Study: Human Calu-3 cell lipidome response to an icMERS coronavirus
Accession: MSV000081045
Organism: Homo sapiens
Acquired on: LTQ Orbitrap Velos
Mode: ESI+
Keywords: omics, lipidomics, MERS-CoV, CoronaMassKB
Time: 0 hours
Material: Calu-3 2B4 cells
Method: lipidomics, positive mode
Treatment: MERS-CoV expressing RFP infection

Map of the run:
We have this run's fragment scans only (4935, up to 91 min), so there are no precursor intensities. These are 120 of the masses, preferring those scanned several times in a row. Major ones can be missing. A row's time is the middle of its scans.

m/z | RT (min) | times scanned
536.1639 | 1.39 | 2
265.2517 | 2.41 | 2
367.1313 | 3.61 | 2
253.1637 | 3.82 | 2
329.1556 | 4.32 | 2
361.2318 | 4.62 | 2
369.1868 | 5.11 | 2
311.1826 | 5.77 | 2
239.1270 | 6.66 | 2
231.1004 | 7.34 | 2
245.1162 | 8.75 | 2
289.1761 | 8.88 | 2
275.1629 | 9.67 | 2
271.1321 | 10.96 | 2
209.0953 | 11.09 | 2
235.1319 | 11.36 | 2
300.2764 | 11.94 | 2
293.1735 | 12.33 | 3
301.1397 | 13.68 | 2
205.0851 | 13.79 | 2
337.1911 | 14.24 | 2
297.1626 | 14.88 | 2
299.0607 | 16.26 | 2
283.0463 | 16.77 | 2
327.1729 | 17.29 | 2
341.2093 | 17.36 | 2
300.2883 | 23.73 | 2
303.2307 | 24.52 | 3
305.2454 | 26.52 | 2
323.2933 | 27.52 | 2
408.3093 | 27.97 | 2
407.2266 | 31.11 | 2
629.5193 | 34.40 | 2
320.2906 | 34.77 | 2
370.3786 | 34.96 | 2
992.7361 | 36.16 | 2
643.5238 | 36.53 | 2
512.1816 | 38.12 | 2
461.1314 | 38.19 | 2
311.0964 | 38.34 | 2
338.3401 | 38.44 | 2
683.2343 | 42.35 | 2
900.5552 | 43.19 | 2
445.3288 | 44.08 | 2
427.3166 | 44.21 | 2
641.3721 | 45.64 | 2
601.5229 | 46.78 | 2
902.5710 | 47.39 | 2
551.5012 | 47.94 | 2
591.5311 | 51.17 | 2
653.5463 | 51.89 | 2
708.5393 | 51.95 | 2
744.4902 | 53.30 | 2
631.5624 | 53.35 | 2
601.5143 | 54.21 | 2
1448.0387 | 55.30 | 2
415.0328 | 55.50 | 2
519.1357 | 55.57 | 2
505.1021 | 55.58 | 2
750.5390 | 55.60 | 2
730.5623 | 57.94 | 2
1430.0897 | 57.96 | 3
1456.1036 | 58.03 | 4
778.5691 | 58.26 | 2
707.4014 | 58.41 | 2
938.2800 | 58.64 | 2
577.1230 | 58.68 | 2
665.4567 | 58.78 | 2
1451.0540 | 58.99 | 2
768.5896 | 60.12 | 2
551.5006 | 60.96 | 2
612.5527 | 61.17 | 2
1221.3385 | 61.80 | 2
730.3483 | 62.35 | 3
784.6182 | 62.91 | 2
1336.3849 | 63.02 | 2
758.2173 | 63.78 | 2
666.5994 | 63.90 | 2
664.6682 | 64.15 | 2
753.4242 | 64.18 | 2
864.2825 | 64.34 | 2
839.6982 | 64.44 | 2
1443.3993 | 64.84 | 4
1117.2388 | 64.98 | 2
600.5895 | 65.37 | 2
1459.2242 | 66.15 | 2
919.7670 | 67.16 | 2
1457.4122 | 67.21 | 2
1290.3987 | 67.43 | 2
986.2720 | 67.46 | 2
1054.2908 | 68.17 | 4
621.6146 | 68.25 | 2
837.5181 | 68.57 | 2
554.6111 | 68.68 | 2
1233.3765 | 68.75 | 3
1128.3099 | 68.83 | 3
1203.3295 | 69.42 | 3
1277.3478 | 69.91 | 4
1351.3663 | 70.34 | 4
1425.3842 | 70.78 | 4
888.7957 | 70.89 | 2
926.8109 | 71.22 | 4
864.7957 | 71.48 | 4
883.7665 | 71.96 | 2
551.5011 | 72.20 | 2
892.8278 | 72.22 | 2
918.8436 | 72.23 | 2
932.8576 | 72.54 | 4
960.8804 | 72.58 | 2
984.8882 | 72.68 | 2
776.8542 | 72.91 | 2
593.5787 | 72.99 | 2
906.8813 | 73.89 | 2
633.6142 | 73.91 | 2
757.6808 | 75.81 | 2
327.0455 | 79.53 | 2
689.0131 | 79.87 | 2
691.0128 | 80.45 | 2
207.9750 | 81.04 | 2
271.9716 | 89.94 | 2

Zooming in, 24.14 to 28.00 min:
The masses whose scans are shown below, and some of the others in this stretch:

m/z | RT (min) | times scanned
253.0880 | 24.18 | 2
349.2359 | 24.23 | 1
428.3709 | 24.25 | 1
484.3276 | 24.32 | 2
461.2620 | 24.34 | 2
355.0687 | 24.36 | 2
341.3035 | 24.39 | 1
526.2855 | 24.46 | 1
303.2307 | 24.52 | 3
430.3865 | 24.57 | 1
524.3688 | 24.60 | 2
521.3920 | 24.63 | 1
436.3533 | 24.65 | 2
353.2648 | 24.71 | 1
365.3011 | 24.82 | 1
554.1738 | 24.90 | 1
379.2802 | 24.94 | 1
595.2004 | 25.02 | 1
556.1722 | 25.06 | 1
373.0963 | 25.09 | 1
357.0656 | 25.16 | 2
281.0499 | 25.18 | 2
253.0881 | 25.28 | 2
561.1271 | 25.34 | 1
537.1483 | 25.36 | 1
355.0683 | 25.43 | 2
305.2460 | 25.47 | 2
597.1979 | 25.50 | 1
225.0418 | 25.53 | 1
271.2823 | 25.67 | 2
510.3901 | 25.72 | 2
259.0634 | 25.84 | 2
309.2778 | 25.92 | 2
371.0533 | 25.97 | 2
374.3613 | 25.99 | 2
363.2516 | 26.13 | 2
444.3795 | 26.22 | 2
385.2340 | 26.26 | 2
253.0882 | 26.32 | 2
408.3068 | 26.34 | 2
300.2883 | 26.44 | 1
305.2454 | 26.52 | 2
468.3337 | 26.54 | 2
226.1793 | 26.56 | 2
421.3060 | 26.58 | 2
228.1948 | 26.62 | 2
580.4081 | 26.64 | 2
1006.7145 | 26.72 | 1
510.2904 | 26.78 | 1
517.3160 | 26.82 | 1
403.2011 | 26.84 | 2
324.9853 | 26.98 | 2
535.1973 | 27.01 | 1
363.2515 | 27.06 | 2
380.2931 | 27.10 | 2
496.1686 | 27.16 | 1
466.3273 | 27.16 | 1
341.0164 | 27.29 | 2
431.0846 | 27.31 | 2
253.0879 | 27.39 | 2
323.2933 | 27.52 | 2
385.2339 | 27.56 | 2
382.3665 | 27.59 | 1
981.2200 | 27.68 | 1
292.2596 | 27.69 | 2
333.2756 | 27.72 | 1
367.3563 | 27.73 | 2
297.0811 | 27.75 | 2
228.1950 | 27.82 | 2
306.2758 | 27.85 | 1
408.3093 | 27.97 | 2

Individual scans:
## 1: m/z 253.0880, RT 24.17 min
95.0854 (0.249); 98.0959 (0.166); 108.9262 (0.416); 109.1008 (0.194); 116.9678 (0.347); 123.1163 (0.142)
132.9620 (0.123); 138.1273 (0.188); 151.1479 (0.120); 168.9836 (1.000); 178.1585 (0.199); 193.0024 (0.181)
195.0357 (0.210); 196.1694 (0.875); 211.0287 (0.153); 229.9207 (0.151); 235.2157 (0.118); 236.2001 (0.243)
By mass alone: 123.1163 C9H15+, 109.1008 C8H13+, 95.0854 C7H11+. No formula scored well. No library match.

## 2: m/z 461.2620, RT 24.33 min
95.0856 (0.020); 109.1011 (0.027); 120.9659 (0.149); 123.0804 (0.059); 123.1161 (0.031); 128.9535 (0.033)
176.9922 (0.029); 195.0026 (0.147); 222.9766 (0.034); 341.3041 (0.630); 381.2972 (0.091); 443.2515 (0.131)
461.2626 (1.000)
Ion formula C21H43NaO7P+; adduct and structure open.

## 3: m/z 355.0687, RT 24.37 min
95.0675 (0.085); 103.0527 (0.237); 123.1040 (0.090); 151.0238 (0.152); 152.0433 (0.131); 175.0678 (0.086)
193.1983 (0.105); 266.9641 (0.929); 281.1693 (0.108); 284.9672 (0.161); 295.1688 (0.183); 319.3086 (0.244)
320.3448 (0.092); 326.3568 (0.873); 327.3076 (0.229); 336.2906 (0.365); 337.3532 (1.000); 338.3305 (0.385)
Likely siloxane background ion. This scan alone may not settle the call.

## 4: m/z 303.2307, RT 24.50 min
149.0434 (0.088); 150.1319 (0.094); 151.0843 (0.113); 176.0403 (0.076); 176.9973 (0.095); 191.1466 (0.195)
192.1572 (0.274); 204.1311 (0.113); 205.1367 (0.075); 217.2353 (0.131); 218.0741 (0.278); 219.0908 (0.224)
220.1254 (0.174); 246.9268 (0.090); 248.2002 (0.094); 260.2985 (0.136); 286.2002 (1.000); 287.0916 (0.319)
Ion formula C20H31O2+; adduct and structure open. This scan alone may not settle the call. Some main peaks are unassigned, so the spectrum may be mixed.

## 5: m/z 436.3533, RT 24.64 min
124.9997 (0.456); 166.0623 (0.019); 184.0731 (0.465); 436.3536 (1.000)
Likely formula C23H50NO4P ([M+H]+, ion C23H51NO4P+).
Peaks:
  124.9997 = C2H6O4P+
  166.0623 = C5H13NO3P+
  184.0731 = C5H15NO4P+
  436.3536 = precursor
Candidates, with the chance of each:
  2-[hydroxy(octadecoxy)phosphoryl]oxyethyl-trimethylazanium, CCCCCCCCCCCCCCCCCCOP(=O)([O-])OCC[N+](C)(C)C as [M+H]+ (0.48)
  CCCCCCCCCCCCCCCCC(C)OP(=O)(O)OCC[N+](C)(C)C as [M+H]+ (0.05)
  other (0.47)

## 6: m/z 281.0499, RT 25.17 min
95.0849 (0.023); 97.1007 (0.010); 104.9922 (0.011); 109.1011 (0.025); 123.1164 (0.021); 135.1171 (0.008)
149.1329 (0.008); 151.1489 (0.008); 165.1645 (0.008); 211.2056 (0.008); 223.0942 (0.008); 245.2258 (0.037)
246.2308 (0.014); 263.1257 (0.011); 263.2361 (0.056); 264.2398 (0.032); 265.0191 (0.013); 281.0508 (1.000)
No formula scored well. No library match.

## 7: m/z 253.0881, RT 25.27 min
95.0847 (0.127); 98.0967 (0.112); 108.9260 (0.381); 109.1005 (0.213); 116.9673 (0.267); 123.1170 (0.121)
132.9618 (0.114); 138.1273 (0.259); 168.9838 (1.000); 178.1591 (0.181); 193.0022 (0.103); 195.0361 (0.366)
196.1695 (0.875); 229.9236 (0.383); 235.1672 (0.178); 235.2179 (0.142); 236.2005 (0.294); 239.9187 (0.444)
By mass alone: 123.1170 C9H15+, 109.1005 C8H13+, 95.0847 C7H11+. No formula scored well. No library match.

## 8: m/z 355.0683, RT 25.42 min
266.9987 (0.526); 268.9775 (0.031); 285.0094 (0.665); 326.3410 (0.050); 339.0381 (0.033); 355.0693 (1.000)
Likely siloxane background ion.

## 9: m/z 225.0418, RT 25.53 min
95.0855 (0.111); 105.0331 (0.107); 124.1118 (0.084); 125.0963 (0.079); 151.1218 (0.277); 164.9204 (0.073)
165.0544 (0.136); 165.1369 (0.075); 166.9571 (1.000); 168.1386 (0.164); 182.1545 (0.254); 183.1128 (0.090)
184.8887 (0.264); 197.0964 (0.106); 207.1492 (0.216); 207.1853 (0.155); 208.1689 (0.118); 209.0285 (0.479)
No formula scored well. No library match.

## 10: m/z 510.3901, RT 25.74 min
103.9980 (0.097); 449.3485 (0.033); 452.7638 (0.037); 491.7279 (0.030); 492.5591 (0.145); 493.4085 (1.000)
Ion formula C26H57NO6P+; adduct and structure open. This scan alone may not settle the call. Some main peaks are unassigned, so the spectrum may be mixed.

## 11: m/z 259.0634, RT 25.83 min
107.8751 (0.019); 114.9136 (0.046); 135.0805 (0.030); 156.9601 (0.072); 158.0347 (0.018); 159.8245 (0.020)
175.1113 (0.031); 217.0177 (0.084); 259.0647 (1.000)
Losses from the precursor: C3H6 to 217.0177. By mass alone: 135.0805 C9H11O+. No formula scored well. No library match.

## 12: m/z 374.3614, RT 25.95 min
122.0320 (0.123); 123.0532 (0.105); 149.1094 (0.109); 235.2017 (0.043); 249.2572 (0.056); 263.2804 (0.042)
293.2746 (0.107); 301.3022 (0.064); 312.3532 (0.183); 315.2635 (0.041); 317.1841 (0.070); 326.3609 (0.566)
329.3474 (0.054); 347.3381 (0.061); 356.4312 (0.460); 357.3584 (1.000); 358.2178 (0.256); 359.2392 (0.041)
Ion formula probably C22H48NO3+.

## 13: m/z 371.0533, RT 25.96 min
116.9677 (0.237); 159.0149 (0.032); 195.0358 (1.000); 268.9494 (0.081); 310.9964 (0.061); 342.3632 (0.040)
Likely metal adduct ion.

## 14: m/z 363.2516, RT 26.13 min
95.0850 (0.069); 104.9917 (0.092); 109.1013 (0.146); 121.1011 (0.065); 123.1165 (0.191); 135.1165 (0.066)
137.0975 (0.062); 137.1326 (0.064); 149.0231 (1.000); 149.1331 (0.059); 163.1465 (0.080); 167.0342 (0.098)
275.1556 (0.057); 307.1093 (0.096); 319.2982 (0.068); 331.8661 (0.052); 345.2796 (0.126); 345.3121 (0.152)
Tentatively Diheptyl phthalate, CCCCCCCOC(=O)c1ccccc1C(=O)OCCCCCCC or a related isomer (C22H34O4, [M+H]+). Class: Benzene and substituted derivatives. This scan alone may not settle the call.
Peaks:
  95.0850 = C7H11+
  109.1013 = C8H13+
  121.1011 = C9H13+
  123.1165 = C9H15+
  135.1165 = C10H15+
  137.1326 = C10H17+
  149.0231 = C8H5O3+
  149.1331 = C11H17+
  167.0342 = C8H7O4+
Candidates for C22H34O4 [M+H]+, with the chance of each:
  Diheptyl phthalate, CCCCCCCOC(=O)c1ccccc1C(=O)OCCCCCCC (0.28)
  Diisoheptyl phthalate, CC(C)CCCCOC(=O)c1ccccc1C(=O)OCCCCC(C)C (0.07)
  other (0.65)

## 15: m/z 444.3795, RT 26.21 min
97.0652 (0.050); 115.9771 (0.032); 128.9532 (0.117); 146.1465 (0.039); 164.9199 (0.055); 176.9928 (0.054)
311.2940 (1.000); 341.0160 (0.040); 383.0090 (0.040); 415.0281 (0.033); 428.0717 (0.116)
By mass alone: 97.0652 C6H9O+. Ranked ion formulas (unconfirmed): C29H50NO2+ 0.23. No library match.

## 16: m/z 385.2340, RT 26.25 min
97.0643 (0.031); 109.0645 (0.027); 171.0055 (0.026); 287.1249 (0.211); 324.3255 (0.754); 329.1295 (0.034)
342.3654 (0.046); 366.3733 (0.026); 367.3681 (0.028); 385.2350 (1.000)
Likely formula C22H34O4 ([M+Na]+, ion C22H34NaO4+).

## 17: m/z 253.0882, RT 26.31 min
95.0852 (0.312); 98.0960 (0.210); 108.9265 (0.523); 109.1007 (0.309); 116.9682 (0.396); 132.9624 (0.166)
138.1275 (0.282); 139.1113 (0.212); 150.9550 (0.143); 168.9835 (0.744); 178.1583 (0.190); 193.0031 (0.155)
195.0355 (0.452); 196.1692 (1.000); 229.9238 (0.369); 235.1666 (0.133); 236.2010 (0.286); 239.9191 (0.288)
By mass alone: 109.1007 C8H13+, 95.0852 C7H11+. No formula scored well. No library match.

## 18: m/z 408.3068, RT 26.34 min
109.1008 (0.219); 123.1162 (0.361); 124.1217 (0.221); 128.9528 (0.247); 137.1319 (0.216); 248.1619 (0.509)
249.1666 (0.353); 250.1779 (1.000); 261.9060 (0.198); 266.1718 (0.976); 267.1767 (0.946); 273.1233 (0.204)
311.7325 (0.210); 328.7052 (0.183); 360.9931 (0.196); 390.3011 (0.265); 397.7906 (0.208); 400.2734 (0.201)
By mass alone: 137.1319 C10H17+, 123.1162 C9H15+, 109.1008 C8H13+. No formula scored well. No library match.

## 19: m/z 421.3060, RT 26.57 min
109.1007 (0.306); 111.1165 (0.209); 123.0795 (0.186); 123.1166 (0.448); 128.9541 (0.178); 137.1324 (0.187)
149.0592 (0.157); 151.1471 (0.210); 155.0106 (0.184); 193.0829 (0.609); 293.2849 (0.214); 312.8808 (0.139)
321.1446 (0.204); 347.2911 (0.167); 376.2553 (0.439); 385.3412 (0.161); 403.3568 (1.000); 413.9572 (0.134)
By mass alone: 151.1471 C11H19+, 137.1324 C10H17+, 123.1166 C9H15+, 111.1165 C8H15+, 109.1007 C8H13+. No formula scored well. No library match.

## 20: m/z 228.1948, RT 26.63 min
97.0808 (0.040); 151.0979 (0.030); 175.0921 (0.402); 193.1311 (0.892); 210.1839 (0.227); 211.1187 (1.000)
Ion formula probably C13H26NO2+. Some main peaks are unassigned, so the spectrum may be mixed.

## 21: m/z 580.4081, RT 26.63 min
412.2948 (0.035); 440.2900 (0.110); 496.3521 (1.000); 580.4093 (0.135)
Ion formula probably C35H54N3O4+.
Peaks:
  440.2900 = C26H38N3O3+
  496.3521 = C30H46N3O3+ (C5H8O lost)
  580.4093 = precursor

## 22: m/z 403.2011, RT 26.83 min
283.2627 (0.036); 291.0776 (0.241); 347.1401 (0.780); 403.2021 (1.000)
Ion formula probably C23H32O4P+.
Peaks:
  291.0776 = C15H16O4P+
  347.1401 = C19H24O4P+ (C4H8 lost)
  403.2021 = precursor
Candidates for C23H31O4P [M+H]+, with the chance of each:
  Cc1cc2c(c(C(C)(C)C)c1)OP(=O)(O)Oc1c(cc(C)cc1C(C)(C)C)C2 (0.46)
  other (0.54)

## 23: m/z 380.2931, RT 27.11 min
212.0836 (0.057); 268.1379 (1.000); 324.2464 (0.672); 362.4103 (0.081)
Ion formula C26H38NO+; adduct and structure open. This scan alone may not settle the call.

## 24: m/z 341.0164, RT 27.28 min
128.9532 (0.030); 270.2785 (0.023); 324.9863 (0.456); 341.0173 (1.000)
Ranked ion formulas (unconfirmed): C14H14ClN2O2S2+ 0.47. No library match.

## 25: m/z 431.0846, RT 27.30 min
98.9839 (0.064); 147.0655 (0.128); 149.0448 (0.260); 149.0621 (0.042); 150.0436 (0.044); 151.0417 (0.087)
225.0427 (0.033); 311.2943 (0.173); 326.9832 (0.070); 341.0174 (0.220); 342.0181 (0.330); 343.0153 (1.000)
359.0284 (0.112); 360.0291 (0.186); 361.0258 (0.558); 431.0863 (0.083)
Likely metal adduct ion.

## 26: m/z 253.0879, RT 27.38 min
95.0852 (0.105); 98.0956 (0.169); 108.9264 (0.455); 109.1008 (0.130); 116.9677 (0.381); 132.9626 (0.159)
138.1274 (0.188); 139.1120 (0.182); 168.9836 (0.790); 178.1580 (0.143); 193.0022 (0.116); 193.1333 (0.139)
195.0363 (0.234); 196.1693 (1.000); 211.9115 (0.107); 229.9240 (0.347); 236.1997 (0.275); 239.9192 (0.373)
By mass alone: 139.1120 C9H15O+, 109.1008 C8H13+, 95.0852 C7H11+. No formula scored well. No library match.

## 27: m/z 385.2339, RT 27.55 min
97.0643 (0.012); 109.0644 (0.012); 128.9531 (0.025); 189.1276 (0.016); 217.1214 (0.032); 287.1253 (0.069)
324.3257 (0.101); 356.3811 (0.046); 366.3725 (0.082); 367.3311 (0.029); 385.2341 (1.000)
Ion formula probably C22H34NaO4+. This scan alone may not settle the call.

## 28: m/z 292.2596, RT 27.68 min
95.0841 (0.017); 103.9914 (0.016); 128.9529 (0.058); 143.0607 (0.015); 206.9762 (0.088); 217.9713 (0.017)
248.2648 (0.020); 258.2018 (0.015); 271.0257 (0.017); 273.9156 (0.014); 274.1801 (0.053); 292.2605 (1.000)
Ion formula probably C17H35NNaO+. Another ion of the same compound would help confirm this.

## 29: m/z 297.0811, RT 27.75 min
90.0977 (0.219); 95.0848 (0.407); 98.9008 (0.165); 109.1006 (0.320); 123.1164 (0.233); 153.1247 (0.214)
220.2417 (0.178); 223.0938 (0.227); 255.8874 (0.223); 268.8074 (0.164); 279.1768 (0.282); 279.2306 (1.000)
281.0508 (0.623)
By mass alone: 95.0848 C7H11+. No formula scored well. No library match.

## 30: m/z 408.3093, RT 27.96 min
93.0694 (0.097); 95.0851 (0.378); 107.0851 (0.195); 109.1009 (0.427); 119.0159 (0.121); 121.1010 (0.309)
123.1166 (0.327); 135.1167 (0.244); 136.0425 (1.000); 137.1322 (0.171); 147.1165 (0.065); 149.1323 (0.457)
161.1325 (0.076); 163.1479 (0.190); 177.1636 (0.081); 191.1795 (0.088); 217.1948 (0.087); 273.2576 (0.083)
Ion formula probably C24H42NO4+. This scan alone may not settle the call.
Peaks:
  93.0694 = C7H9+
  95.0851 = C7H11+
  107.0851 = C8H11+
  109.1009 = C8H13+
  121.1010 = C9H13+
  123.1166 = C9H15+
  135.1167 = C10H15+
  137.1322 = C10H17+
  147.1165 = C11H15+
  149.1323 = C11H17+
  161.1325 = C12H17+
  163.1479 = C12H19+
  177.1636 = C13H21+
  191.1795 = C14H23+
  217.1948 = C16H25+
  273.2576 = C20H33+

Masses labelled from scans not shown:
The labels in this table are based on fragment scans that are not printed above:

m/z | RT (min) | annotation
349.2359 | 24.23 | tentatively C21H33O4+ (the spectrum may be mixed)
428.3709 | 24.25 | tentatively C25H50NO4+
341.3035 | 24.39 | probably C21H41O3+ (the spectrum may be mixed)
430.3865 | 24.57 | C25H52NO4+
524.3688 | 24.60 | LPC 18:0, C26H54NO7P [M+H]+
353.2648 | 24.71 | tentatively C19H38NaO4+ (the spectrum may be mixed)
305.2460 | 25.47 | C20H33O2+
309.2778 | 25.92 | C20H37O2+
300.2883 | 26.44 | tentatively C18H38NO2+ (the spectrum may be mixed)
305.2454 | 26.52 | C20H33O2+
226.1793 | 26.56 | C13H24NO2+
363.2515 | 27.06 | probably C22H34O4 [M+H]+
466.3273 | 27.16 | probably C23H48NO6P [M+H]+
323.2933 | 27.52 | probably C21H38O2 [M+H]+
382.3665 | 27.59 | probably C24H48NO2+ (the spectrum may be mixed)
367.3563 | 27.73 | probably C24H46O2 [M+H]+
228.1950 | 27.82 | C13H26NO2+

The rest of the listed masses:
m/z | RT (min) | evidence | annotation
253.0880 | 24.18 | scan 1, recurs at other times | unlabelled (perhaps background, or a peak's tail)
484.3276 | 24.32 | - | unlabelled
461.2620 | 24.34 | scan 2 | probably C21H43NaO7P+
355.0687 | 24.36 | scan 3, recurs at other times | probably a siloxane background ion (perhaps background, or a peak's tail)
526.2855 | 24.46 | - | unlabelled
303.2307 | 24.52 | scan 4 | probably C20H31O2+ (the spectrum may be mixed)
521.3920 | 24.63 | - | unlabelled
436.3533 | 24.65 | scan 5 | probably C23H50NO4P [M+H]+
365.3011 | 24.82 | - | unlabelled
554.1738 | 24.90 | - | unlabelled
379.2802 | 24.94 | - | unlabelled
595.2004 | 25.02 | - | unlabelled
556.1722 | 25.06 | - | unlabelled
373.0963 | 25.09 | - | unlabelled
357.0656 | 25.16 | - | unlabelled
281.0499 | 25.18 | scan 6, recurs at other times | unlabelled (perhaps background, or a peak's tail)
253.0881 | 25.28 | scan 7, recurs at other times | unlabelled (perhaps background, or a peak's tail)
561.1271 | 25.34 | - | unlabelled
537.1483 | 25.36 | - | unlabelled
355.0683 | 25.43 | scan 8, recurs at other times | probably a siloxane background ion (perhaps background, or a peak's tail)
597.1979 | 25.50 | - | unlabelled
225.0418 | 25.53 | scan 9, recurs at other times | unlabelled (perhaps background, or a peak's tail)
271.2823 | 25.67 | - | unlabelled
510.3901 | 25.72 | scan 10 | probably C26H57NO6P+ (the spectrum may be mixed)
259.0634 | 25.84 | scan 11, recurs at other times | unlabelled (perhaps background, or a peak's tail)
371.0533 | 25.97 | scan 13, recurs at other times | probably a metal adduct ion (perhaps background, or a peak's tail)
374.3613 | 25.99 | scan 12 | tentatively C22H48NO3+
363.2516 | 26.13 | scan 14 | tentatively Diheptyl phthalate or an isomer, C22H34O4 [M+H]+, usually a lab contaminant
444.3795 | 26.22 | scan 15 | unlabelled
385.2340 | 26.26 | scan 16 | probably C22H34O4 [M+Na]+
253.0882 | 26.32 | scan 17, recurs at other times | unlabelled (perhaps background, or a peak's tail)
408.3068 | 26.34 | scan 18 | unlabelled
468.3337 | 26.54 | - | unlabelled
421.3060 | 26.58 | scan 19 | unlabelled
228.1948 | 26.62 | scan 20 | tentatively C13H26NO2+ (the spectrum may be mixed)
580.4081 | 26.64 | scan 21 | tentatively C35H54N3O4+
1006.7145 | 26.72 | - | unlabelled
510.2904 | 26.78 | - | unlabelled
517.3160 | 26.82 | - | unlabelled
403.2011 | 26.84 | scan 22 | tentatively C23H32O4P+
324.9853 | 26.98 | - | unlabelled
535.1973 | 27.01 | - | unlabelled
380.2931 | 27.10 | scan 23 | probably C26H38NO+
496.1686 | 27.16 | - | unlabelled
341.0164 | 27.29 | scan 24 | unlabelled
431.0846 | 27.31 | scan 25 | probably a metal adduct ion
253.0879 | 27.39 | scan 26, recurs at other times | unlabelled (perhaps background, or a peak's tail)
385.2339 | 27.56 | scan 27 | tentatively C22H34NaO4+
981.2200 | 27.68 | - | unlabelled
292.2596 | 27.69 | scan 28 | tentatively C17H35NNaO+
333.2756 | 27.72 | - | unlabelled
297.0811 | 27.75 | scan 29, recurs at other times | unlabelled (perhaps background, or a peak's tail)
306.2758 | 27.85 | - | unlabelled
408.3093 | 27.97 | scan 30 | tentatively C24H42NO4+